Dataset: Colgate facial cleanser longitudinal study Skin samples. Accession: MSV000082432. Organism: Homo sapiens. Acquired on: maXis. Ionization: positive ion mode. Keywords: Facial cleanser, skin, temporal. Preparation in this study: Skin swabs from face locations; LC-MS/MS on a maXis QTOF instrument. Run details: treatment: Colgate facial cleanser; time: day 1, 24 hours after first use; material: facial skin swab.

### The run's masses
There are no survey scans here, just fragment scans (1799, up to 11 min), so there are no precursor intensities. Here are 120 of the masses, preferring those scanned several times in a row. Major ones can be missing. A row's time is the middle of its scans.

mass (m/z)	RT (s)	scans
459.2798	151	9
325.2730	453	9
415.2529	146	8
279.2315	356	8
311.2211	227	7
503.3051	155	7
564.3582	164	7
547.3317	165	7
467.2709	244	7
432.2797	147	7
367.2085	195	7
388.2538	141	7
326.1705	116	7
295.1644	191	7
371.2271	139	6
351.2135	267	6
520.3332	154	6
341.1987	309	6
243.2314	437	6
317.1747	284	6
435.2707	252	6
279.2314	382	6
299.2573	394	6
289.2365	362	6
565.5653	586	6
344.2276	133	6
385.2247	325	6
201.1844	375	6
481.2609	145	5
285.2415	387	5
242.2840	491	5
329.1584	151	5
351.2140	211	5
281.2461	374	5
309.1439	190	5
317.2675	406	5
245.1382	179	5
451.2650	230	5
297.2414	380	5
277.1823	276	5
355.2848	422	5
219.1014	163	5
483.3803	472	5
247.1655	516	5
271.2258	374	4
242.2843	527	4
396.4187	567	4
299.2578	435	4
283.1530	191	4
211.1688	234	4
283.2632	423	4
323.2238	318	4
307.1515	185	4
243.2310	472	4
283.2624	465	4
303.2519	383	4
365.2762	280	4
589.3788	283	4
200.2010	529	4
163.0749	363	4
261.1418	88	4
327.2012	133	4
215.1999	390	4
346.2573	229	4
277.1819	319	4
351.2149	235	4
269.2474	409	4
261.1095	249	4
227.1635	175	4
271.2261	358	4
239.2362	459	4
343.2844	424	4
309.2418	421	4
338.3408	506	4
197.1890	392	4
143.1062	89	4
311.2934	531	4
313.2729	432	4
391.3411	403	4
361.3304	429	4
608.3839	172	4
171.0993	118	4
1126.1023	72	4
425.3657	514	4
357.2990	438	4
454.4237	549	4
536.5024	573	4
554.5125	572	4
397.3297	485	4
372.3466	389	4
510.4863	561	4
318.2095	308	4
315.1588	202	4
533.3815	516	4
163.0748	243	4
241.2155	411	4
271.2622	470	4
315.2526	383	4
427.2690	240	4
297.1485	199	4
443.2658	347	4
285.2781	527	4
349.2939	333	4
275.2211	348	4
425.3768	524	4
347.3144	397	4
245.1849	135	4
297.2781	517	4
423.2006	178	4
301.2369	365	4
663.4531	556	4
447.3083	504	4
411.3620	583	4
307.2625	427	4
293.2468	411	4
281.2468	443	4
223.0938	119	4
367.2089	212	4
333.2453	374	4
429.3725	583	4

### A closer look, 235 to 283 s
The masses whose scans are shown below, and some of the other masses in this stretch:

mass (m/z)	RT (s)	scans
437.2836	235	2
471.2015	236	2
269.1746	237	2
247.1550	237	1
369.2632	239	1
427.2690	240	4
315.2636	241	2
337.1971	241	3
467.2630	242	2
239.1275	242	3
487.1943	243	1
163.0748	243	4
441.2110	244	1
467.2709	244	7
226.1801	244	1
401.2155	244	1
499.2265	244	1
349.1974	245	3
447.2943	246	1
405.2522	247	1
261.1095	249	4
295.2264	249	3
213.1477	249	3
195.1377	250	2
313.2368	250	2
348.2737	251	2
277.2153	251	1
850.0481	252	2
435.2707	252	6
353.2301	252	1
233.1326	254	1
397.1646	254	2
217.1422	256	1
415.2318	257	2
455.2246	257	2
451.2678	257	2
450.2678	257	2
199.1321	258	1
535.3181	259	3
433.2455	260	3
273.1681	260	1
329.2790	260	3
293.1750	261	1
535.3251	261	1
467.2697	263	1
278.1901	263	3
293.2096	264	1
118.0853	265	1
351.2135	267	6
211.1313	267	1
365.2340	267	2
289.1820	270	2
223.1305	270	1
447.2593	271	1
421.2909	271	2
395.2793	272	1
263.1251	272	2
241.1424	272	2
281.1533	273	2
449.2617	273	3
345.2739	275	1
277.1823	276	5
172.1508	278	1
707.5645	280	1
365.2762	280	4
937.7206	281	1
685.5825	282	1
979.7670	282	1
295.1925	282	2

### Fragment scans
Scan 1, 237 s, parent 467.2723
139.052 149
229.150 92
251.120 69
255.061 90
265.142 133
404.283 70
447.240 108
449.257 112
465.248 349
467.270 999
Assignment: No confident match or formula.

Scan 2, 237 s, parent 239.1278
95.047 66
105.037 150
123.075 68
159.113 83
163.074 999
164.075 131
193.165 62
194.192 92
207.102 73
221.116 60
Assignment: Ion C13H19O4+, likely [M+H]+ of C13H18O4; structure open. Estimated probability 0.93. Likely class: Benzene and substituted derivatives. A better scan would help confirm this.
Chance of each structure for C13H18O4 [M+H]+: 1-(2-hydroxypropoxy)propan-2-yl benzoate, CC(O)COCC(C)OC(=O)c1ccccc1, p=0.17; 1-(1-hydroxypropan-2-yloxy)propan-2-yl benzoate, CC(CO)OCC(C)OC(=O)c1ccccc1, p=0.08; 2-(2-hydroxypropoxy)propyl benzoate, CC(O)COC(C)COC(=O)c1ccccc1, p=0.08; 3-(3-hydroxypropoxy)propyl benzoate, O=C(OCCCOCCCO)c1ccccc1, p=0.05; 2-(1-hydroxypropan-2-yloxy)propyl benzoate, CC(CO)OC(C)COC(=O)c1ccccc1, p=0.04; none of these, p=0.58
Peak formulas, by exact mass: 163.074 = C10H11O2+ (loss of C3H8O2); 207.102 = C12H15O3+ (loss of CH4O); 221.116 = C13H17O3+ (loss of H2O)

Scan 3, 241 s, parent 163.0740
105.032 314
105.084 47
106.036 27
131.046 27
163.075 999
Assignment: Composition C10H11O2+; not identified further. May be an in-source fragment. Estimated probability 1.00.
Peak formulas, by exact mass: 105.032 = C7H5O+ (loss of C3H6O); 163.075 = C10H11O2+ precursor

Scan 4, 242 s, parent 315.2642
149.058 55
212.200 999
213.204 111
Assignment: [M+H]+ of C17H34N2O3; best candidate, uncertain: carboxymethyl-[3-(decanoylamino)propyl]-dimethylazanium, CCCCCCCCCC(=O)NCCC[N+](C)(C)CC(=O)O. A better scan would help confirm this. Estimated probability 0.68.
Chance of each structure for C17H35N2O3 [M+H]+: carboxymethyl-[3-(decanoylamino)propyl]-dimethylazanium, CCCCCCCCCC(=O)NCCC[N+](C)(C)CC(=O)O, p=0.68; none of these, p=0.32
Peak formulas, by exact mass: 212.200 = C13H26NO+

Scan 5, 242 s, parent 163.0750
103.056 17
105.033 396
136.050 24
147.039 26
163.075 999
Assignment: Composition C10H11O2+; not identified further. May be an in-source fragment. Estimated probability 1.00.
Peak formulas, by exact mass: 105.033 = C7H5O+ (loss of C3H6O); 163.075 = C10H11O2+ precursor

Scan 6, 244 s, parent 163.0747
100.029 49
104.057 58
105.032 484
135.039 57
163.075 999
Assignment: Composition C10H11O2+; not identified further. May be an in-source fragment. Estimated probability 0.98.
Peak formulas, by exact mass: 105.032 = C7H5O+ (loss of C3H6O); 163.075 = C10H11O2+ precursor

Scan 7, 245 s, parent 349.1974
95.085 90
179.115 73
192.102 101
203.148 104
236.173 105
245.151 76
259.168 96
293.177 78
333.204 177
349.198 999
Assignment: Tentative composition C20H29O5+. A better scan would help confirm this.

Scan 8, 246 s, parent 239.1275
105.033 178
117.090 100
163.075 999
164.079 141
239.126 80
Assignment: Ion C13H19O4+, likely [M+H]+ of C13H18O4; structure open. Estimated probability 1.00. Likely class: Benzene and substituted derivatives.
Peak formulas, by exact mass: 105.033 = C7H5O+; 117.090 = C6H13O2+; 163.075 = C10H11O2+ (loss of C3H8O2); 239.126 = C13H19O4+ precursor

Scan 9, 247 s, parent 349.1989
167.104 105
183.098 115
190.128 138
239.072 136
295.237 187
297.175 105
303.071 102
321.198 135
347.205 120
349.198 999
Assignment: Tentative composition C20H29O5+. A better scan would help confirm this. Much of the strong signal is not assigned to this ion.

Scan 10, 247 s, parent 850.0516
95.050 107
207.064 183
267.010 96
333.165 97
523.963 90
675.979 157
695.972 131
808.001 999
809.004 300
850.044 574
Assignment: Precursor loses C3H6 to 808.001. Low-mass fragments fit 95.050 C6H7O+.

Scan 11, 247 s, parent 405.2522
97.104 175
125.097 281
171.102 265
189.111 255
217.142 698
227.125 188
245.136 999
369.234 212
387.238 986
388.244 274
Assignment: Low-mass fragments fit 125.097 C8H13O+.

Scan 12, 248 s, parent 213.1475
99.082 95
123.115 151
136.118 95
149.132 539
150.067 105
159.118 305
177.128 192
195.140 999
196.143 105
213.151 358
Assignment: Composition C12H21O3+; not identified further. A better scan would help confirm this.

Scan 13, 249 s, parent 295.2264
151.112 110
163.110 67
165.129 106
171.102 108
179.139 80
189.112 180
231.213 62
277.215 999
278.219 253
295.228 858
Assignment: Ion C18H31O3+, likely [M+H]+ of C18H30O3; structure open. Estimated probability 0.90.
Peak formulas, by exact mass: 151.112 = C10H15O+; 171.102 = C9H15O3+; 277.215 = C18H29O2+ (loss of H2O); 295.228 = C18H31O3+ precursor

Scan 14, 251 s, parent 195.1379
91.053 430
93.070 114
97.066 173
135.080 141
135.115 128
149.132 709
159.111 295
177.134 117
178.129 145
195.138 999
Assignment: Ion C12H19O2+, likely [M+H]+ of C12H18O2; structure open. Estimated probability 0.82.
Chance of each structure for C12H18O2 [M+H]+: Cnidilide, CCCCC1OC(=O)C2C=CCCC12, p=0.17; 8-[(Z)-pent-2-enyl]-2-oxabicyclo[3.2.1]octan-3-one, CCC=CCC1C2CCC1OC(=O)C2, p=0.10; 10-methyl-7-oxatricyclo[6.3.1.04,12]dodecan-6-one, CC1CC2CCC3CC(=O)OC(C1)C32, p=0.09; 3-butyl-5,6,7,7a-tetrahydro-3H-2-benzofuran-1-one, CCCCC1OC(=O)C2CCCC=C12, p=0.08; none of these, p=0.56
Peak formulas, by exact mass: 91.053 = C7H7+; 93.070 = C7H9+; 97.066 = C6H9O+ (loss of C6H10O); 135.080 = C9H11O+ (loss of C3H8O); 149.132 = C11H17+ (loss of CH2O2); 195.138 = C12H19O2+ precursor

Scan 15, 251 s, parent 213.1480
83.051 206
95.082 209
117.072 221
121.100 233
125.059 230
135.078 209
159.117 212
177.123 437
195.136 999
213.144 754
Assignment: Precursor loses 3 H2O to 159.117.

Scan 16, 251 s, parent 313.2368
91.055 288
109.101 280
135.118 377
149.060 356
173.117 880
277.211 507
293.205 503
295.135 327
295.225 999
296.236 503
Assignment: Ion C18H33O4+, likely [M+H]+ of C18H32O4; structure open.

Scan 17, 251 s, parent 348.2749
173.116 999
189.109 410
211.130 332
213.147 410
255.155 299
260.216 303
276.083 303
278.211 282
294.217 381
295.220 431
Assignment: Tentative composition C18H38NO5+. Much of the strong signal is not assigned to this ion.

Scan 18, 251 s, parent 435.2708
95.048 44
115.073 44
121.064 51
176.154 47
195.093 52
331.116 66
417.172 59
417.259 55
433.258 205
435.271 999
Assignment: Precursor loses H2O to 417.259.

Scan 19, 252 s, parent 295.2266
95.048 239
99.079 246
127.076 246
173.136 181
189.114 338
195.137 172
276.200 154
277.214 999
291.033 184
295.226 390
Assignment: Composition C18H31O3+; not identified further. Estimated probability 0.99.
Peak formulas, by exact mass: 95.048 = C6H7O+; 99.079 = C6H11O+; 127.076 = C7H11O2+; 195.137 = C12H19O2+; 277.214 = C18H29O2+ (loss of H2O); 295.226 = C18H31O3+ precursor

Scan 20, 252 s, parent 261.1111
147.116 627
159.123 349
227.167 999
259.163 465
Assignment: Tentative composition C13H18NaO4+. A better scan would help confirm this.

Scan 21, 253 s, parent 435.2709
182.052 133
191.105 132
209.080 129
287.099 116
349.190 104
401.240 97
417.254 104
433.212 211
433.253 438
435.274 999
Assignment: Tentative composition C25H39O6+. A better scan would help confirm this.

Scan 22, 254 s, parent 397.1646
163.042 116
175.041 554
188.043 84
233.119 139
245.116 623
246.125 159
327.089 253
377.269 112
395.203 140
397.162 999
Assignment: Tentative composition C23H25O6+. A better scan would help confirm this.

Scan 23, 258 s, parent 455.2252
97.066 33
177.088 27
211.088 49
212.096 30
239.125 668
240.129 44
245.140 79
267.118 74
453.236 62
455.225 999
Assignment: Tentative composition C21H36NaO9+.
Peak formulas, by exact mass: 177.088 = C9H14NaO2+; 239.125 = C11H20NaO4+; 245.140 = C12H21O5+; 267.118 = C12H20NaO5+; 455.225 = C21H36NaO9+ precursor

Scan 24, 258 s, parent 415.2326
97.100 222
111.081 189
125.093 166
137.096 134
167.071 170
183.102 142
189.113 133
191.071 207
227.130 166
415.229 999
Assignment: Tentative composition C21H35O8+. May be an in-source fragment.

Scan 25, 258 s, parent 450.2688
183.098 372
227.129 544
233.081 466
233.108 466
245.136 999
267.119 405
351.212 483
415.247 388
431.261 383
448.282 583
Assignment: Composition C21H40NO9+; not identified further. A better scan would help confirm this. Much of the strong signal is not assigned to this ion.

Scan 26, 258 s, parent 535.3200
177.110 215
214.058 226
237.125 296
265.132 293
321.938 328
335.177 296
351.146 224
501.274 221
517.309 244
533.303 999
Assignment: Precursor loses H2O to 517.309.

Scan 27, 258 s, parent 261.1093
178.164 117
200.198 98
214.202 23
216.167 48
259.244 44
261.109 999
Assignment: Tentative composition C13H18NaO4+. A better scan would help confirm this.

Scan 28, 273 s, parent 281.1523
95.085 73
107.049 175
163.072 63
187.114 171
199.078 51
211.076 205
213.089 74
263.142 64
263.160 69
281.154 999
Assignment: Ion C19H21O2+, likely [M+H]+ of C19H20O2; structure open.

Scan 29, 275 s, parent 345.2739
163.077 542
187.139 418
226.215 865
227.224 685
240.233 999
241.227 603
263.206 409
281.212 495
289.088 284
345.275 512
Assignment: Tentative composition C18H37N2O4+. A better scan would help confirm this.

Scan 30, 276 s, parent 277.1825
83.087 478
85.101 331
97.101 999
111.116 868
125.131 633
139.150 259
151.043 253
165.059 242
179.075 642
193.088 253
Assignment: Composition C14H29O3S+; not identified further. Estimated probability 0.97.
Peak formulas, by exact mass: 83.087 = C6H11+; 85.101 = C6H13+; 97.101 = C7H13+; 111.116 = C8H15+; 125.131 = C9H17+; 151.043 = C5H11O3S+; 165.059 = C6H13O3S+; 193.088 = C8H17O3S+ (loss of C6H12)

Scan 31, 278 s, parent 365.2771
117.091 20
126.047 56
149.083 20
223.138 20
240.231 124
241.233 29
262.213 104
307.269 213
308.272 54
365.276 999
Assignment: [M+Na]+ of C19H38N2O3; probably Lauramidopropyl betaine, CCCCCCCCCCCC(=O)NCCC[N+](C)(C)CC(=O)[O-] or a near isomer. Estimated probability 0.89. Likely class: Carboxylic acids and derivatives.
Peak formulas, by exact mass: 117.091 = C6H13O2+; 240.231 = C15H30NO+; 262.213 = C15H29NNaO+; 307.269 = C17H36N2NaO+ (loss of C2H2O2); 365.276 = C19H38N2NaO3+ precursor

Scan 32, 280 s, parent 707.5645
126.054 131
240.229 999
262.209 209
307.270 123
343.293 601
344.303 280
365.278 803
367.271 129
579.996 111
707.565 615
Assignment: Elutes with scan 31, and the two masses fit one molecule, C19H38N2O3, as [M+Na]+ there and [2M+Na]+ here. Tentatively Lauramidopropyl betaine, CCCCCCCCCCCC(=O)NCCC[N+](C)(C)CC(=O)[O-] or a related isomer (C19H38N2O3, [2M+Na]+). This ion alone may not settle the call. Estimated probability 0.53.
Peak formulas, by exact mass: 126.054 = C6H8NO2+; 343.293 = C19H39N2O3+; 707.565 = C38H76N4NaO6+ precursor

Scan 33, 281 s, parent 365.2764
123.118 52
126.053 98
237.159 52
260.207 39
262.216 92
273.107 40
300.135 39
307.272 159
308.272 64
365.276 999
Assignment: Lauramidopropyl betaine, CCCCCCCCCCCC(=O)NCCC[N+](C)(C)CC(=O)[O-] or a close isomer (C19H38N2O3, [M+Na]+). Estimated probability 0.91. Likely class: Carboxylic acids and derivatives.
Peak formulas, by exact mass: 126.053 = C4H9NNaO2+; 237.159 = C11H22N2NaO2+; 262.216 = C17H28NO+; 365.276 = C19H38N2NaO3+ precursor

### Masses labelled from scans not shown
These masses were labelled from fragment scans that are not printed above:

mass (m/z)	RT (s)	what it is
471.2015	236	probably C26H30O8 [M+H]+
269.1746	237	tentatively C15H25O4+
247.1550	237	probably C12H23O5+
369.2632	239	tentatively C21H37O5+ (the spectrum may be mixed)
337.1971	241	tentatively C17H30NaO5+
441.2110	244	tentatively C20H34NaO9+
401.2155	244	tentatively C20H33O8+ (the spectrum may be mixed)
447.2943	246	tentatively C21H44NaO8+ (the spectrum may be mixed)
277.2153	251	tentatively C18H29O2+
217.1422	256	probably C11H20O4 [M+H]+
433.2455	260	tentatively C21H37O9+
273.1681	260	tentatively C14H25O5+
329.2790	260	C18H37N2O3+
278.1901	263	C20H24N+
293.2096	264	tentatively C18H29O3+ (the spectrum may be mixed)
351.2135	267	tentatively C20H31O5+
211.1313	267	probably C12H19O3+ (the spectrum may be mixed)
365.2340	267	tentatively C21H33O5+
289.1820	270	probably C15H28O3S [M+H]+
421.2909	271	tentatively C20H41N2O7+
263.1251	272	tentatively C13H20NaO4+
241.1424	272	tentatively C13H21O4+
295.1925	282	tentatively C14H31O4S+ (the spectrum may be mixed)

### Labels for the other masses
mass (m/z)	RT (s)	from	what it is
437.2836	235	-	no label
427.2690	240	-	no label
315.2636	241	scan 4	tentatively carboxymethyl-[3-(decanoylamino)propyl]-dimethylazanium, C17H34N2O3 [M+H]+, usually a lab contaminant
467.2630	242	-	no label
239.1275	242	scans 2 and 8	probably C13H18O4 [M+H]+
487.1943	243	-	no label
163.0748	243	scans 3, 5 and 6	C10H11O2+
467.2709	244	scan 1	no label
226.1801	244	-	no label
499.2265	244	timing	probably [2M+Na]+ of the molecule that gives 239.1275 (C13H18O4)
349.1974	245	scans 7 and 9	tentatively C20H29O5+
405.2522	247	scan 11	no label
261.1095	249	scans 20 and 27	tentatively C13H18NaO4+
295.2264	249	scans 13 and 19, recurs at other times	probably C18H30O3 [M+H]+ (perhaps background, or a peak's tail)
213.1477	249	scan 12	probably C12H21O3+
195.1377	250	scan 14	probably C12H18O2 [M+H]+
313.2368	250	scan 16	probably C18H32O4 [M+H]+
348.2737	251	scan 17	tentatively C18H38NO5+ (the spectrum may be mixed)
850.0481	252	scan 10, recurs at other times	no label (perhaps background, or a peak's tail)
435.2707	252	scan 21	tentatively C25H39O6+
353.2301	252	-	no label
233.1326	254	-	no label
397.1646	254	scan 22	tentatively C23H25O6+
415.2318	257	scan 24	tentatively C21H35O8+
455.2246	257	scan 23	tentatively C21H36NaO9+
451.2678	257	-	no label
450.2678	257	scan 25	probably C21H40NO9+ (the spectrum may be mixed)
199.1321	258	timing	probably [M+H-H2O]+ of the molecule that gives 217.1422 (C11H20O4)
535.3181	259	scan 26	no label
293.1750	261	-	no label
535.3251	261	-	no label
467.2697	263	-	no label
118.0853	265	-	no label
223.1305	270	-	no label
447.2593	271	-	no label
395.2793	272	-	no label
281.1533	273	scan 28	probably C19H20O2 [M+H]+
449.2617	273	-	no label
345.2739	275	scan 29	tentatively C18H37N2O4+
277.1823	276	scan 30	C14H29O3S+
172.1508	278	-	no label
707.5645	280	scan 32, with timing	probably [2M+Na]+ of the molecule that gives 365.2762 (likely Lauramidopropyl betaine or an isomer), usually a lab contaminant
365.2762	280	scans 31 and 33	likely Lauramidopropyl betaine or an isomer, C19H38N2O3 [M+Na]+, usually a lab contaminant
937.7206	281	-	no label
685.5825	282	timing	probably [2M+H]+ of the molecule that gives 365.2762 (likely Lauramidopropyl betaine or an isomer), usually a lab contaminant
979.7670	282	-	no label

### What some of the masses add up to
- At 242 s, 2 masses probably come from one molecule, C13H18O4: 239.1275 [M+H]+ and 499.2265 [2M+Na]+.
- At 256 s, 2 masses probably come from one molecule, C11H20O4: 217.1422 [M+H]+ and 199.1321 [M+H-H2O]+.
- At 280 s, 3 masses probably come from one molecule, likely Lauramidopropyl betaine or an isomer (C19H38N2O3), usually a lab contaminant: 365.2762 [M+Na]+, 685.5825 [2M+H]+ and 707.5645 [2M+Na]+.